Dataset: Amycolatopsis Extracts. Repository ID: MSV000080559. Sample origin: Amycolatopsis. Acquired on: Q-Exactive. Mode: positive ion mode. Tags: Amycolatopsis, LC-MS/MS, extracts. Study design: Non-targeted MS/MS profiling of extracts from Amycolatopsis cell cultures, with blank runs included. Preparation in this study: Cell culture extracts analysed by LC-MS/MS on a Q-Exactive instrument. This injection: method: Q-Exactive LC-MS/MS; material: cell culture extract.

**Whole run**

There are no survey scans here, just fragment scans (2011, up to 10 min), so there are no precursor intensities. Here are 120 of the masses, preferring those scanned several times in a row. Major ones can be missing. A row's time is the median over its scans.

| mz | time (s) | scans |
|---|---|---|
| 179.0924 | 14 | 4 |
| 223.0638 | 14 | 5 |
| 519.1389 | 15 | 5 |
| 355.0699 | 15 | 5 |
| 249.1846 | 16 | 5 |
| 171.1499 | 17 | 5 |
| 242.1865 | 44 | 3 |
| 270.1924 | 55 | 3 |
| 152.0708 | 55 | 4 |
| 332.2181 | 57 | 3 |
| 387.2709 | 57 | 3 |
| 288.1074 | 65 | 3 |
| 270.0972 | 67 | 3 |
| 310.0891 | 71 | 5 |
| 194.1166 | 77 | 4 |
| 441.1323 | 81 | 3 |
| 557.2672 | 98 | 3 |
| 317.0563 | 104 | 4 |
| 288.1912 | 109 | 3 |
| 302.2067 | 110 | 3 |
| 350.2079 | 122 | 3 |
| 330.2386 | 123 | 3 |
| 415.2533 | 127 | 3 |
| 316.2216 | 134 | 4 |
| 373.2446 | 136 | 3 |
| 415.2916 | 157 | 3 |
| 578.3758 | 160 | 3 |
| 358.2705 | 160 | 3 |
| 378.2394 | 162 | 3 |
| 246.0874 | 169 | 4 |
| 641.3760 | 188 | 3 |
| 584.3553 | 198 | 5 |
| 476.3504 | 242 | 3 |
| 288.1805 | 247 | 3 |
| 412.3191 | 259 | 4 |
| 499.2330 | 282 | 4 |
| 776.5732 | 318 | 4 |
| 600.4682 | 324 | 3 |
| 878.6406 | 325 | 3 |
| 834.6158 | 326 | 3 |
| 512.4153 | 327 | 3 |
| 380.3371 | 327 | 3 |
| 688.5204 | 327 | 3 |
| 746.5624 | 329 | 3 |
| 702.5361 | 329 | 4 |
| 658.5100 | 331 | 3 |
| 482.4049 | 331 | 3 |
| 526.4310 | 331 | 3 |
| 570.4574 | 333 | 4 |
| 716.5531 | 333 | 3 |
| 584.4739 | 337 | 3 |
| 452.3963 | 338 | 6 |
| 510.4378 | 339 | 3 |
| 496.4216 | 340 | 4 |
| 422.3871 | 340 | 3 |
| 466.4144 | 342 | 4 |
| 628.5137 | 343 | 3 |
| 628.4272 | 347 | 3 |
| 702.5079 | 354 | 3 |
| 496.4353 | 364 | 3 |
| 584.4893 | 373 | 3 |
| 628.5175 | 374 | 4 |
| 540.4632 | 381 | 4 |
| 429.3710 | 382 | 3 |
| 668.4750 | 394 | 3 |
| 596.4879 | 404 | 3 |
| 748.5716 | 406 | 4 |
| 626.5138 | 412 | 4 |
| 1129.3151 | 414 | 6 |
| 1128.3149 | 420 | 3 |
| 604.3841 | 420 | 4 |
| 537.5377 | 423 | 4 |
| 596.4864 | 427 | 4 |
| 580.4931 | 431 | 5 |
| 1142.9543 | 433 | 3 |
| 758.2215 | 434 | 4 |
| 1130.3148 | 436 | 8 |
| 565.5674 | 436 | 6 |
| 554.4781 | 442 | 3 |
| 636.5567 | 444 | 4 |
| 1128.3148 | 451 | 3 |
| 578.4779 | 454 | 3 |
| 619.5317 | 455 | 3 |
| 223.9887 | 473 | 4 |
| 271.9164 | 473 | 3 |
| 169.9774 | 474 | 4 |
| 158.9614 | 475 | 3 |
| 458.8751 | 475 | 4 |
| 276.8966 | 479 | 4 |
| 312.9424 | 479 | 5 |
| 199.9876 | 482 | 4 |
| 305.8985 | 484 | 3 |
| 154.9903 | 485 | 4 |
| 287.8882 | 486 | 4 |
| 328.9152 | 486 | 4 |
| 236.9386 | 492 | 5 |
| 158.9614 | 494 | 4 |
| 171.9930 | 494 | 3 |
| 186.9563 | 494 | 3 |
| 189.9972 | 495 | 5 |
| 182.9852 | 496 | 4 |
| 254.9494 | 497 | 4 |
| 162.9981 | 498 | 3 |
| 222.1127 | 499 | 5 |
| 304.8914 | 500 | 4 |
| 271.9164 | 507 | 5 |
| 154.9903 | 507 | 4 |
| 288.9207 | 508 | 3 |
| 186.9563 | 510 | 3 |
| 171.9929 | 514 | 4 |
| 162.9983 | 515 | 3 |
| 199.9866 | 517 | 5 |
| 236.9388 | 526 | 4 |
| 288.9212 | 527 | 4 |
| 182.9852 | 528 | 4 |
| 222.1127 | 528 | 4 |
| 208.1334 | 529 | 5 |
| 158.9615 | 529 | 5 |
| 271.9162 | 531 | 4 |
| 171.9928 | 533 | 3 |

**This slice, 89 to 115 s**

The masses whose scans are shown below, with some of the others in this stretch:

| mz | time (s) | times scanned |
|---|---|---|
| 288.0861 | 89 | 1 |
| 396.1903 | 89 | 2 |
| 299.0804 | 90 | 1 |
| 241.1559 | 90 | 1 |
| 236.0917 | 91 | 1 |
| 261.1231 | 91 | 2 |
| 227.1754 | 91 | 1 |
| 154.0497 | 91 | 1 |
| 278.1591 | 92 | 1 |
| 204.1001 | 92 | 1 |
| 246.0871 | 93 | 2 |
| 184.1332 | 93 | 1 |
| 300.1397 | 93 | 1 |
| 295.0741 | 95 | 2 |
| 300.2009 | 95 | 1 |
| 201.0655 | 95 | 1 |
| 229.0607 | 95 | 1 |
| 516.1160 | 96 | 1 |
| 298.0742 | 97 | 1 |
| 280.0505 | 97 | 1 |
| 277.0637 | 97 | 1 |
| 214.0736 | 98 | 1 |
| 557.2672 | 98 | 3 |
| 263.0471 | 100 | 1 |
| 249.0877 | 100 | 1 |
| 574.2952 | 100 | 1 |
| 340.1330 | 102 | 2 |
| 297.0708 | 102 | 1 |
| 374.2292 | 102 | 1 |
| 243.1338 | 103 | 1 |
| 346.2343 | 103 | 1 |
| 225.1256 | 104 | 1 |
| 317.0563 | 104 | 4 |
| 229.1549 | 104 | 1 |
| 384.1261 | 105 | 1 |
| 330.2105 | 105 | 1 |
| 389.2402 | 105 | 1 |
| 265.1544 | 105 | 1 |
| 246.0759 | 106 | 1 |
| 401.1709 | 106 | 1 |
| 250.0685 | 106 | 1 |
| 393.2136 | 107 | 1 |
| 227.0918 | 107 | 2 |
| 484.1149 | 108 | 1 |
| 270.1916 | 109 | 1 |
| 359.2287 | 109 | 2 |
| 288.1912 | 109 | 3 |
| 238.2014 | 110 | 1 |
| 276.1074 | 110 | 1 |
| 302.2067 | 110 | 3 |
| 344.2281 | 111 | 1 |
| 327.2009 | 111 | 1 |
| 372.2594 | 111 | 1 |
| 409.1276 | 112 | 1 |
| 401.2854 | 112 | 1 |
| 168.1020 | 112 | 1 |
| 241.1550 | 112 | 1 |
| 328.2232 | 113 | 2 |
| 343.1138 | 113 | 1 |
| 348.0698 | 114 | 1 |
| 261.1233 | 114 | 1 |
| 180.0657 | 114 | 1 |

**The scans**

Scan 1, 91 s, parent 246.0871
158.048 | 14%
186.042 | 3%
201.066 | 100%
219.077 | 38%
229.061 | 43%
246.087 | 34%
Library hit: Dipyrimicin B; C12H11N3O3; [M+H]+; COc1cc(C(N)=O)nc(-c2ccccn2)c1O.
Fragment ions: 246.087 precursor; 229.061 C12H9N2O3+ (NH3 lost); 219.077 C11H11N2O3+ (HCN lost); 201.066 C11H9N2O2+ (CH3NO lost); 158.048 C9H6N2O+•

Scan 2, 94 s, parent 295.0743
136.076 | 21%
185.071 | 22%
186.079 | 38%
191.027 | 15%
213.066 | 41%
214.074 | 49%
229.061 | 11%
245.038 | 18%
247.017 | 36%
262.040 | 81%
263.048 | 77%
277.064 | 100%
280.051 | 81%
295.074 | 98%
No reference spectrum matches. Formula candidates: C13H15N2O4S+ 0.73. Top candidate: [M+H]+ of C13H14N2O4S. If C13H15N2O4S+: fragments: 277.064 C13H13N2O3S+, 263.048 C12H11N2O3S+, 247.017 C11H7N2O3S+, 245.038 C12H9N2O2S+, 229.061 C12H9N2O3+, 213.066 C12H9N2O2+, 191.027 C9H7N2OS+, 185.071 C11H9N2O+, 136.076 C8H10NO+. Mass differences fit H2O to 277.064, CH4O to 263.048.

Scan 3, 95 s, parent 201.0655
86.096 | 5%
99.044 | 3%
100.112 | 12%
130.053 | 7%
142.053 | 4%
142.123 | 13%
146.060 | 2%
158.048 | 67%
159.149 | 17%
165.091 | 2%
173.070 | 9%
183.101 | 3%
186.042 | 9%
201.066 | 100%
Likely formula C11H8N2O2 ([M+H]+, ion C11H9N2O2+).
Fragment ions: 201.066 precursor; 186.042 C10H6N2O2+•; 173.070 C10H9N2O+ (CO lost); 158.048 C9H6N2O+•; 130.053 C8H6N2+•

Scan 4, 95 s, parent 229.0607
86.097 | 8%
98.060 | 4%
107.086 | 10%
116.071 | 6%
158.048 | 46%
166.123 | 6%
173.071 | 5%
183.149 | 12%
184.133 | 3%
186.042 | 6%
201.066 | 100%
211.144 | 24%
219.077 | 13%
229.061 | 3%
Elutes with scan 1, and the two masses fit one molecule, C12H11N3O3, as [M+H]+ there and [M+H-NH3]+ here. That would make the ion C12H9N2O3+.
Fragment ions: 229.061 precursor; 201.066 C11H9N2O2+ (CO lost); 173.071 C10H9N2O+ (C2O2 lost); 158.048 C9H6N2O+•

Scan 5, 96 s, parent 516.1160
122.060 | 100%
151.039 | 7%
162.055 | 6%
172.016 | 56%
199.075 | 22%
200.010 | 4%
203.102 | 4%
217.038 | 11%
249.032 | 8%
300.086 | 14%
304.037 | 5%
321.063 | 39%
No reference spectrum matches. Formula candidates: C24H22NO12+ 0.16.

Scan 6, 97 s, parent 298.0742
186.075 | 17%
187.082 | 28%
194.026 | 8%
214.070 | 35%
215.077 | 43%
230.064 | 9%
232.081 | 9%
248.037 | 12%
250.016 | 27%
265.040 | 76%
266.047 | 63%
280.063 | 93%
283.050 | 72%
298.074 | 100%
Best ion formula, uncertain: C13H14FN2O3S+. What was isolated is the M+1 isotope of that ion.

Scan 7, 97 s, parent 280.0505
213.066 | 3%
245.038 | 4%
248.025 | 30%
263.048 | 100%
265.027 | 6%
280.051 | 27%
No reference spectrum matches. No formula scored well. Mass differences fit CH4O to 248.025.

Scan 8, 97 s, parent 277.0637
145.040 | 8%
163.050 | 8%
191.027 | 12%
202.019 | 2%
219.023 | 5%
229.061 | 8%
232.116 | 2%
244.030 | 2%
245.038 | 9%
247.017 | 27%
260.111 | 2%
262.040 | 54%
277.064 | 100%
Reads as metal adduct ion.

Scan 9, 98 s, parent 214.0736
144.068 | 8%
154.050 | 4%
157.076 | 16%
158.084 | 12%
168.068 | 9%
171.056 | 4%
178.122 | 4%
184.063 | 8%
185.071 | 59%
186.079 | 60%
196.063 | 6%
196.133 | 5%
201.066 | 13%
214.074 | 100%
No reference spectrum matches. Formula candidates: C9H13ClN3O+ 0.13. Mass differences fit H2O to 196.063, CO to 186.079, CH2O to 184.063, CH2O2 to 168.068. By mass alone: 157.076 C10H9N2+.

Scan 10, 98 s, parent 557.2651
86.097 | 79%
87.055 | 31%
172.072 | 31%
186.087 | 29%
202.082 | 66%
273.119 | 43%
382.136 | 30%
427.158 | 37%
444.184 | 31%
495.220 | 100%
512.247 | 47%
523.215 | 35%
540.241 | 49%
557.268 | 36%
Likely formula C22H36N8O9 ([M+H]+, ion C22H37N8O9+). Class: Carboxylic acids and derivatives.
Fragment ions: 557.268 precursor; 540.241 C22H34N7O9+ (NH3 lost); 512.247 C21H34N7O8+ (CH3NO lost); 495.220 C21H31N6O8+ (CH6N2O lost); 444.184 C16H26N7O8+ (C6H11NO lost); 427.158 C16H23N6O8+ (C6H14N2O lost); 382.136 C15H20N5O7+ (C7H17N3O2 lost); 202.082 C7H12N3O4+; 186.087 C7H12N3O3+; 172.072 C6H10N3O3+; 87.055 C3H7N2O+; 86.097 C5H12N+

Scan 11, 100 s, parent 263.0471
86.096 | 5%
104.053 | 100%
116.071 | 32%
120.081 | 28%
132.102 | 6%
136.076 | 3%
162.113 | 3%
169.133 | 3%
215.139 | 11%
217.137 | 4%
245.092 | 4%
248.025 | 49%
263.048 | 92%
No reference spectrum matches. No formula scored well. By mass alone: 120.081 C8H10N+. Often a marker: 120.081 (phenylalanine immonium); isomers are possible.

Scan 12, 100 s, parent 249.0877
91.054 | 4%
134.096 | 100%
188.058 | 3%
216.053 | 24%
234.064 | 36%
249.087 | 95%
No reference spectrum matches. Formula candidates: C12H13N2O4+ 0.66. Top candidate: [M+H]+ of C12H12N2O4. If C12H13N2O4+: assigned ions: 134.096 C9H12N+, 91.054 C7H7+.

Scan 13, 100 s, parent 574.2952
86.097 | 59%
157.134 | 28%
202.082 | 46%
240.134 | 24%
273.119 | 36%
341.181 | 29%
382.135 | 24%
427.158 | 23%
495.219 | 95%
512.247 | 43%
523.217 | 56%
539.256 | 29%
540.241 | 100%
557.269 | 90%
Comes out with scan 10, and together they fit one molecule, C22H36N8O9, as [M+H]+ there and [M+NH4]+ here. That would make the ion C22H40N9O9+.
Fragment ions: 557.269 C22H37N8O9+ (NH3 lost); 539.256 C22H35N8O8+ (H2O + NH3 lost); 512.247 C21H34N7O8+ (CH6N2O lost); 495.219 C21H31N6O8+; 427.158 C16H23N6O8+ (C6H17N3O lost); 240.134 C11H18N3O3+; 202.082 C7H12N3O4+; 157.134 C8H17N2O+; 86.097 C5H12N+

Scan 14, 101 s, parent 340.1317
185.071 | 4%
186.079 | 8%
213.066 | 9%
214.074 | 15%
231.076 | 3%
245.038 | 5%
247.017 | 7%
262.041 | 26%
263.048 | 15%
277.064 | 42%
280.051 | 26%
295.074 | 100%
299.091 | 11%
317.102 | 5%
Best ion formula, uncertain: C15H22N3O4S+.
Fragment ions: 295.074 C13H15N2O4S+ (C2H7N lost); 280.051 C12H12N2O4S+•; 277.064 C13H13N2O3S+; 263.048 C12H11N2O3S+; 262.041 C12H10N2O3S+•; 245.038 C12H9N2O2S+; 214.074 C12H10N2O2+•; 213.066 C12H9N2O2+; 185.071 C11H9N2O+

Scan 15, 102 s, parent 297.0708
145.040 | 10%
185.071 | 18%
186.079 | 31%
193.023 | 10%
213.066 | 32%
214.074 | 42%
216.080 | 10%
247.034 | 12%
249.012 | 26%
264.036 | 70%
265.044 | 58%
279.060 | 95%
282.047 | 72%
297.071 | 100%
Likely formula C13H13FN2O3S ([M+H]+, ion C13H14FN2O3S+).
Fragment ions: 297.071 precursor; 282.047 C12H11FN2O3S+•; 279.060 C13H12FN2O2S+ (H2O lost); 265.044 C12H10FN2O2S+ (CH4O lost); 264.036 C12H9FN2O2S+•; 249.012 C11H6FN2O2S+; 247.034 C12H8FN2OS+; 214.074 C12H10N2O2+•; 193.023 C9H6FN2S+ (C4H8O3 lost); 186.079 C11H10N2O+•; 185.071 C11H9N2O+ (C2H5FO2S lost); 145.040 C8H5N2O+ (C5H9FO2S lost)
Ranked candidates for C13H13FN2O3S [M+H]+: COc1c(SC)cc(F)cc1-c1cc(C(=O)O)nn1C (0.14); COc1ccc(-c2cc(C(=O)O)nn2C)c(F)c1SC (0.05); not listed (0.81)

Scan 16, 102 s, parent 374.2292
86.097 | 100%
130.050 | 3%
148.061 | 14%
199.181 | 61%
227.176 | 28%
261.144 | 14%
Likely formula C17H31N3O6 ([M+H]+, ion C17H32N3O6+).
Fragment ions: 261.144 C11H21N2O5+ (C6H11NO lost); 227.176 C12H23N2O2+ (C5H9NO4 lost); 199.181 C11H23N2O+ (C6H9NO5 lost); 148.061 C5H10NO4+; 86.097 C5H12N+
Ranked candidates for C17H31N3O6 [M+H]+: Ile-Ile-Glu, CCC(C)C(N)C(=O)NC(C(=O)NC(CCC(=O)O)C(=O)O)C(C)CC (0.06); Leu-Leu-Glu, CC(C)CC(N)C(=O)NC(CC(C)C)C(=O)NC(CCC(=O)O)C(=O)O (0.06); Ile-Leu-Glu, CCC(C)C(N)C(=O)NC(CC(C)C)C(=O)NC(CCC(=O)O)C(=O)O (0.05); not listed (0.83)

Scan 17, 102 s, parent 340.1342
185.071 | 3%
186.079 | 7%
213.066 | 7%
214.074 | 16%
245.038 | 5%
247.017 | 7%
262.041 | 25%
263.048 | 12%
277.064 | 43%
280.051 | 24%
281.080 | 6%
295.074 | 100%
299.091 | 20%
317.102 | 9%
Best ion formula, uncertain: C15H22N3O4S+.
Fragment ions: 295.074 C13H15N2O4S+ (C2H7N lost); 280.051 C12H12N2O4S+•; 277.064 C13H13N2O3S+; 263.048 C12H11N2O3S+; 262.041 C12H10N2O3S+•; 245.038 C12H9N2O2S+; 214.074 C12H10N2O2+•; 213.066 C12H9N2O2+

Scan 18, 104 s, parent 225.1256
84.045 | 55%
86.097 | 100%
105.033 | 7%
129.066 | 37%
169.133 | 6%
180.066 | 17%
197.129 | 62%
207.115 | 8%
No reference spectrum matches. No formula scored well. By mass alone: 86.097 C5H12N+. Often a marker: 86.097 (leucine or isoleucine immonium); isomers are possible.

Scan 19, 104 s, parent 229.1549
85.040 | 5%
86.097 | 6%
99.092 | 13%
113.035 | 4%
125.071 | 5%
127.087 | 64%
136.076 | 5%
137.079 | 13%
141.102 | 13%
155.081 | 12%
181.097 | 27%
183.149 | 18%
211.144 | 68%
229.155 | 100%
Likely formula C11H20N2O3 ([M+H]+, ion C11H21N2O3+). A better scan would help confirm this.
Fragment ions: 229.155 precursor; 211.144 C11H19N2O2+ (H2O lost); 183.149 C10H19N2O+ (CH2O2 lost); 181.097 C9H13N2O2+; 155.081 C7H11N2O2+ (C4H10O lost); 141.102 C7H13N2O+ (C4H8O2 lost); 136.076 C8H10NO+; 127.087 C6H11N2O+ (C5H10O2 lost); 125.071 C6H9N2O+ (C5H12O2 lost); 113.035 C4H5N2O2+ (C7H16O lost); 99.092 C5H11N2+ (C6H10O3 lost); 86.097 C5H12N+ (C6H9NO3 lost); 85.040 C3H5N2O+ (C8H16O2 lost)
Ranked candidates for C11H20N2O3 [M+H]+: CC(C)CC1NC(=O)C(CCCO)NC1=O (in silico) (0.08); 5S-hydroxynorvaline-S-Ile, CCC(C)C1NC(=O)C(CCCO)NC1=O (0.04); not listed (0.88)

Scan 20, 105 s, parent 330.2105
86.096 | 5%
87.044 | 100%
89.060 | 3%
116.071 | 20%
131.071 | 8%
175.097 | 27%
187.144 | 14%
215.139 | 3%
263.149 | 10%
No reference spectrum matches. Formula candidates: C17H32NO3S+ 0.19. By mass alone: 131.071 C6H11O3+, 116.071 C5H10NO2+, 87.044 C4H7O2+, 86.096 C5H12N+.

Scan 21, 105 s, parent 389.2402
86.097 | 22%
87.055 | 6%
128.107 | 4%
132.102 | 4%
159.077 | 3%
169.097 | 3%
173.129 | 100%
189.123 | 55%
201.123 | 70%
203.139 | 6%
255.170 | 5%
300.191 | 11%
Likely formula C17H32N4O6 ([M+H]+, ion C17H33N4O6+). A better scan would help confirm this.
Fragment ions: 300.191 C14H26N3O4+ (C3H7NO2 lost); 255.170 C13H23N2O3+ (C4H10N2O3 lost); 203.139 C9H19N2O3+ (C8H14N2O3 lost); 201.123 C9H17N2O3+ (C8H16N2O3 lost); 189.123 C8H17N2O3+; 173.129 C8H17N2O2+; 132.102 C6H14NO2+; 87.055 C3H7N2O+; 86.097 C5H12N+

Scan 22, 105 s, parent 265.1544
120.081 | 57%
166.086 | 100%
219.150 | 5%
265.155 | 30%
Tentatively 2-(5-aminopentanoylamino)-3-phenylpropanoic acid, NCCCCC(=O)NC(Cc1ccccc1)C(=O)O or a related isomer (C14H20N2O3, [M+H]+).
Fragment ions: 265.155 precursor; 219.150 C13H19N2O+ (CH2O2 lost); 166.086 C9H12NO2+ (C5H9NO lost); 120.081 C8H10N+ (C6H11NO3 lost)
Ranked candidates for C14H20N2O3 [M+H]+: 2-(5-aminopentanoylamino)-3-phenylpropanoic acid, NCCCCC(=O)NC(Cc1ccccc1)C(=O)O (0.24); 2-(4-aminopentanoylamino)-3-phenylpropanoic acid, CC(N)CCC(=O)NC(Cc1ccccc1)C(=O)O (0.11); 2-[(4-amino-2-methylbutanoyl)amino]-3-phenylpropanoic acid, CC(CCN)C(=O)NC(Cc1ccccc1)C(=O)O (0.04); not listed (0.61)

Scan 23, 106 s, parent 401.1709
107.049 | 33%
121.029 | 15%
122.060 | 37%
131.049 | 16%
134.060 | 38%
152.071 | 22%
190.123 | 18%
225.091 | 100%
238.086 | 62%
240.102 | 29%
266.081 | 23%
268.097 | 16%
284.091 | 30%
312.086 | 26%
Best ion formula, uncertain: C21H25N2O6+.
Fragment ions: 312.086 C17H14NO5+ (C4H11NO lost); 284.091 C16H14NO4+ (C5H11NO2 lost); 268.097 C16H14NO3+ (C5H11NO3 lost); 266.081 C16H12NO3+ (C5H13NO3 lost); 240.102 C15H14NO2+ (C6H11NO4 lost); 238.086 C15H12NO2+ (C6H13NO4 lost); 225.091 C15H13O2+ (C6H12N2O4 lost); 190.123 C12H16NO+; 152.071 C8H10NO2+; 134.060 C8H8NO+; 131.049 C9H7O+; 122.060 C7H8NO+; 121.029 C7H5O2+; 107.049 C7H7O+

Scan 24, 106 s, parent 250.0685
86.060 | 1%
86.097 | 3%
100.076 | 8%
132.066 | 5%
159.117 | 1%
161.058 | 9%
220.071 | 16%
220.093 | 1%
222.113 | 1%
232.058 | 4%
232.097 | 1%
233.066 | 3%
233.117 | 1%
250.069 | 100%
Best ion formula, uncertain: C10H13NNaO5+.
Fragment ions: 250.069 precursor; 233.066 C10H12NNaO4+•; 232.058 C10H11NNaO4+ (H2O lost); 161.058 C8H10NaO2+ (C2H3NO3 lost); 132.066 C5H10NO3+ (C5H3NaO2 lost); 100.076 C5H10NO+ (C5H3NaO4 lost); 86.060 C4H8NO+ (C6H5NaO4 lost)

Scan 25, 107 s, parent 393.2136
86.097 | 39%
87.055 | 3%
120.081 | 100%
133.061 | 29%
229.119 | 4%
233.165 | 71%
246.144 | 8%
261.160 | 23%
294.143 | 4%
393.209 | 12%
Tentatively Leu-Phe-Asn, CC(C)CC(N)C(=O)NC(Cc1ccccc1)C(=O)NC(CC(N)=O)C(=O)O or a related isomer (C19H28N4O5, [M+H]+). Class: Polypeptides.
Fragment ions: 261.160 C15H21N2O2+ (C4H8N2O3 lost); 246.144 C10H20N3O4+ (C9H9NO lost); 233.165 C14H21N2O+ (C5H8N2O4 lost); 133.061 C4H9N2O3+; 120.081 C8H10N+; 86.097 C5H12N+
Ranked candidates for C19H28N4O5 [M+H]+: Leu-Phe-Asn, CC(C)CC(N)C(=O)NC(Cc1ccccc1)C(=O)NC(CC(N)=O)C(=O)O (0.08); Ile-Phe-Asn, CCC(C)C(N)C(=O)NC(Cc1ccccc1)C(=O)NC(CC(N)=O)C(=O)O (0.04); not listed (0.88)

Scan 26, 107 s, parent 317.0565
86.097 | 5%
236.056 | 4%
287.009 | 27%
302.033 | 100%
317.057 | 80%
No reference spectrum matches. Formula candidates: C13H14N2NaO4S+ 0.14.

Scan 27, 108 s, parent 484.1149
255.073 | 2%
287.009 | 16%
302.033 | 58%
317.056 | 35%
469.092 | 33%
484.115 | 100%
Likely formula C21H23N3O7S ([M+Na]+, ion C21H23N3NaO7S+). Class: Pyridines and derivatives. This ion alone may not settle the call.
Fragment ions: 484.115 precursor; 469.092 C20H20N3NaO7S+•

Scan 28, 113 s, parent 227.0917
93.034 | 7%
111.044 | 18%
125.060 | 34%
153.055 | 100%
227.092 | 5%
Likely formula C11H14O5 ([M+H]+, ion C11H15O5+).
Fragment ions: 227.092 precursor; 153.055 C8H9O3+ (C3H6O2 lost); 125.060 C7H9O2+ (C4H6O3 lost); 111.044 C6H7O2+ (C5H8O3 lost); 93.034 C6H5O+ (C5H10O4 lost)
Ranked candidates for C11H14O5 [M+H]+: 2-(4-hydroxy-3-methoxyphenyl)-1,3-dioxan-5-ol, COc1cc(C2OCC(O)CO2)ccc1O (0.13); not listed (0.87)

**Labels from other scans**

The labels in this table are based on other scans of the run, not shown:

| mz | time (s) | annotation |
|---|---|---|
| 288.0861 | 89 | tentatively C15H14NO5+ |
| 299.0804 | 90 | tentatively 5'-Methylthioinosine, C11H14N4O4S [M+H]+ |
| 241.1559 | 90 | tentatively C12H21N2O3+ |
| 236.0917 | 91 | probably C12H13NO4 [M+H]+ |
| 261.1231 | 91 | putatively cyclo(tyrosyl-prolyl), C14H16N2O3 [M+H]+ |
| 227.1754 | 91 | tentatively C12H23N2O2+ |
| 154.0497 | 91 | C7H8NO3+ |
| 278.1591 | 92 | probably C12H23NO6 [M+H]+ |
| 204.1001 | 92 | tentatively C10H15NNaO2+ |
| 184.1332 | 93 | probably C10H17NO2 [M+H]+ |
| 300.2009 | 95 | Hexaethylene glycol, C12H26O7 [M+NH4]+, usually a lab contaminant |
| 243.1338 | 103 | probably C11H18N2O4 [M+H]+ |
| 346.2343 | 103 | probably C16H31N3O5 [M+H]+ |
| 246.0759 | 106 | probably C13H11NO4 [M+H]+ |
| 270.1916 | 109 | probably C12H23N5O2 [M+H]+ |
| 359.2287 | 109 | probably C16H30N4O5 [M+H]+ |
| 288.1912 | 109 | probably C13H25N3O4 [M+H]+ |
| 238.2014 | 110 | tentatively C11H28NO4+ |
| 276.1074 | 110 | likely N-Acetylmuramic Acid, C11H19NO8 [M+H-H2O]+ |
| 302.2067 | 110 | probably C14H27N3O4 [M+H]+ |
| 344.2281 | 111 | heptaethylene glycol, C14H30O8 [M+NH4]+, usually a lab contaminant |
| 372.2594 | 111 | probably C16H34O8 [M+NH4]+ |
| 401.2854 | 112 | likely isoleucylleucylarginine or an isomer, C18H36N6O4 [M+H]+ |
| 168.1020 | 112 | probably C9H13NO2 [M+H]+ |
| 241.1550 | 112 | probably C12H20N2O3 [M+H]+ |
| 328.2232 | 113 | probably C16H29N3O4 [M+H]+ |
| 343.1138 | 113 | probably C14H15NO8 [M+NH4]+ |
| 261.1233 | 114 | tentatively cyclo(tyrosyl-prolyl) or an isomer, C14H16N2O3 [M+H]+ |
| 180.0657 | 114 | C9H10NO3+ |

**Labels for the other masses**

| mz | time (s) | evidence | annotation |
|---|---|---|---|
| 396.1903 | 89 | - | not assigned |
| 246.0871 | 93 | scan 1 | putatively Dipyrimicin B, C12H11N3O3 [M+H]+ |
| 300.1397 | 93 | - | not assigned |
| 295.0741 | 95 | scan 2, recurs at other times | not assigned (perhaps background, or a peak's tail) |
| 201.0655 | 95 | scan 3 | probably C11H8N2O2 [M+H]+ |
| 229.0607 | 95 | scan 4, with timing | probably [M+H-NH3]+ of the molecule that gives 246.0871 (putatively Dipyrimicin B) |
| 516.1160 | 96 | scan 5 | not assigned |
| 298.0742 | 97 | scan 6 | perhaps an isotope peak of C13H14FN2O3S+ |
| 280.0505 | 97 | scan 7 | not assigned |
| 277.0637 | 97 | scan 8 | probably a metal adduct ion |
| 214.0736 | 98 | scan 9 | not assigned |
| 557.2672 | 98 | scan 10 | probably C22H36N8O9 [M+H]+ |
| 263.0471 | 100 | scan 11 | not assigned |
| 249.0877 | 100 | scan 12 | not assigned |
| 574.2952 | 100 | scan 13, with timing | probably [M+NH4]+ of the molecule that gives 557.2672 (C22H36N8O9) |
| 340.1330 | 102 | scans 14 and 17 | tentatively C15H22N3O4S+ |
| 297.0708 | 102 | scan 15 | probably C13H13FN2O3S [M+H]+ |
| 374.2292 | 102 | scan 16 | probably C17H31N3O6 [M+H]+ |
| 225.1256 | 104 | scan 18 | not assigned |
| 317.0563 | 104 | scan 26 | not assigned |
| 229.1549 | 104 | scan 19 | probably C11H20N2O3 [M+H]+ |
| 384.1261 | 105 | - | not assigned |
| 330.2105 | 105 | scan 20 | not assigned |
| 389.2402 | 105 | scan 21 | probably C17H32N4O6 [M+H]+ |
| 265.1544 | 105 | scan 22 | tentatively 2-(5-aminopentanoylamino)-3-phenylpropanoic acid or an isomer, C14H20N2O3 [M+H]+ |
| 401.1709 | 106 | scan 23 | tentatively C21H25N2O6+ |
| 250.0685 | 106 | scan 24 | tentatively C10H13NNaO5+ |
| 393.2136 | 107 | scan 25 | tentatively Leu-Phe-Asn or an isomer, C19H28N4O5 [M+H]+ |
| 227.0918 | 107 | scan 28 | probably C11H14O5 [M+H]+ |
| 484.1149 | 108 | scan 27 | probably C21H23N3O7S [M+Na]+ |
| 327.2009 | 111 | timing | probably [M+H]+ of the molecule that gives 344.2281 (heptaethylene glycol), usually a lab contaminant |
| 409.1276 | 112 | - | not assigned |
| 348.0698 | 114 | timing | probably [M+Na]+ of the molecule that gives 343.1138 (C14H15NO8) |

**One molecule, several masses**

- At 93 s, 2 masses probably come from one molecule, putatively Dipyrimicin B (C12H11N3O3): 246.0871 [M+H]+ and 229.0607 [M+H-NH3]+.
- At 98 s, 2 masses probably come from one molecule, C22H36N8O9: 557.2672 [M+H]+ and 574.2952 [M+NH4]+.
- At 111 s, 2 masses probably come from one molecule, heptaethylene glycol (C14H30O8), usually a lab contaminant: 344.2281 [M+NH4]+ and 327.2009 [M+H]+.
- At 113 s, 2 masses probably come from one molecule, C14H15NO8: 343.1138 [M+NH4]+ and 348.0698 [M+Na]+.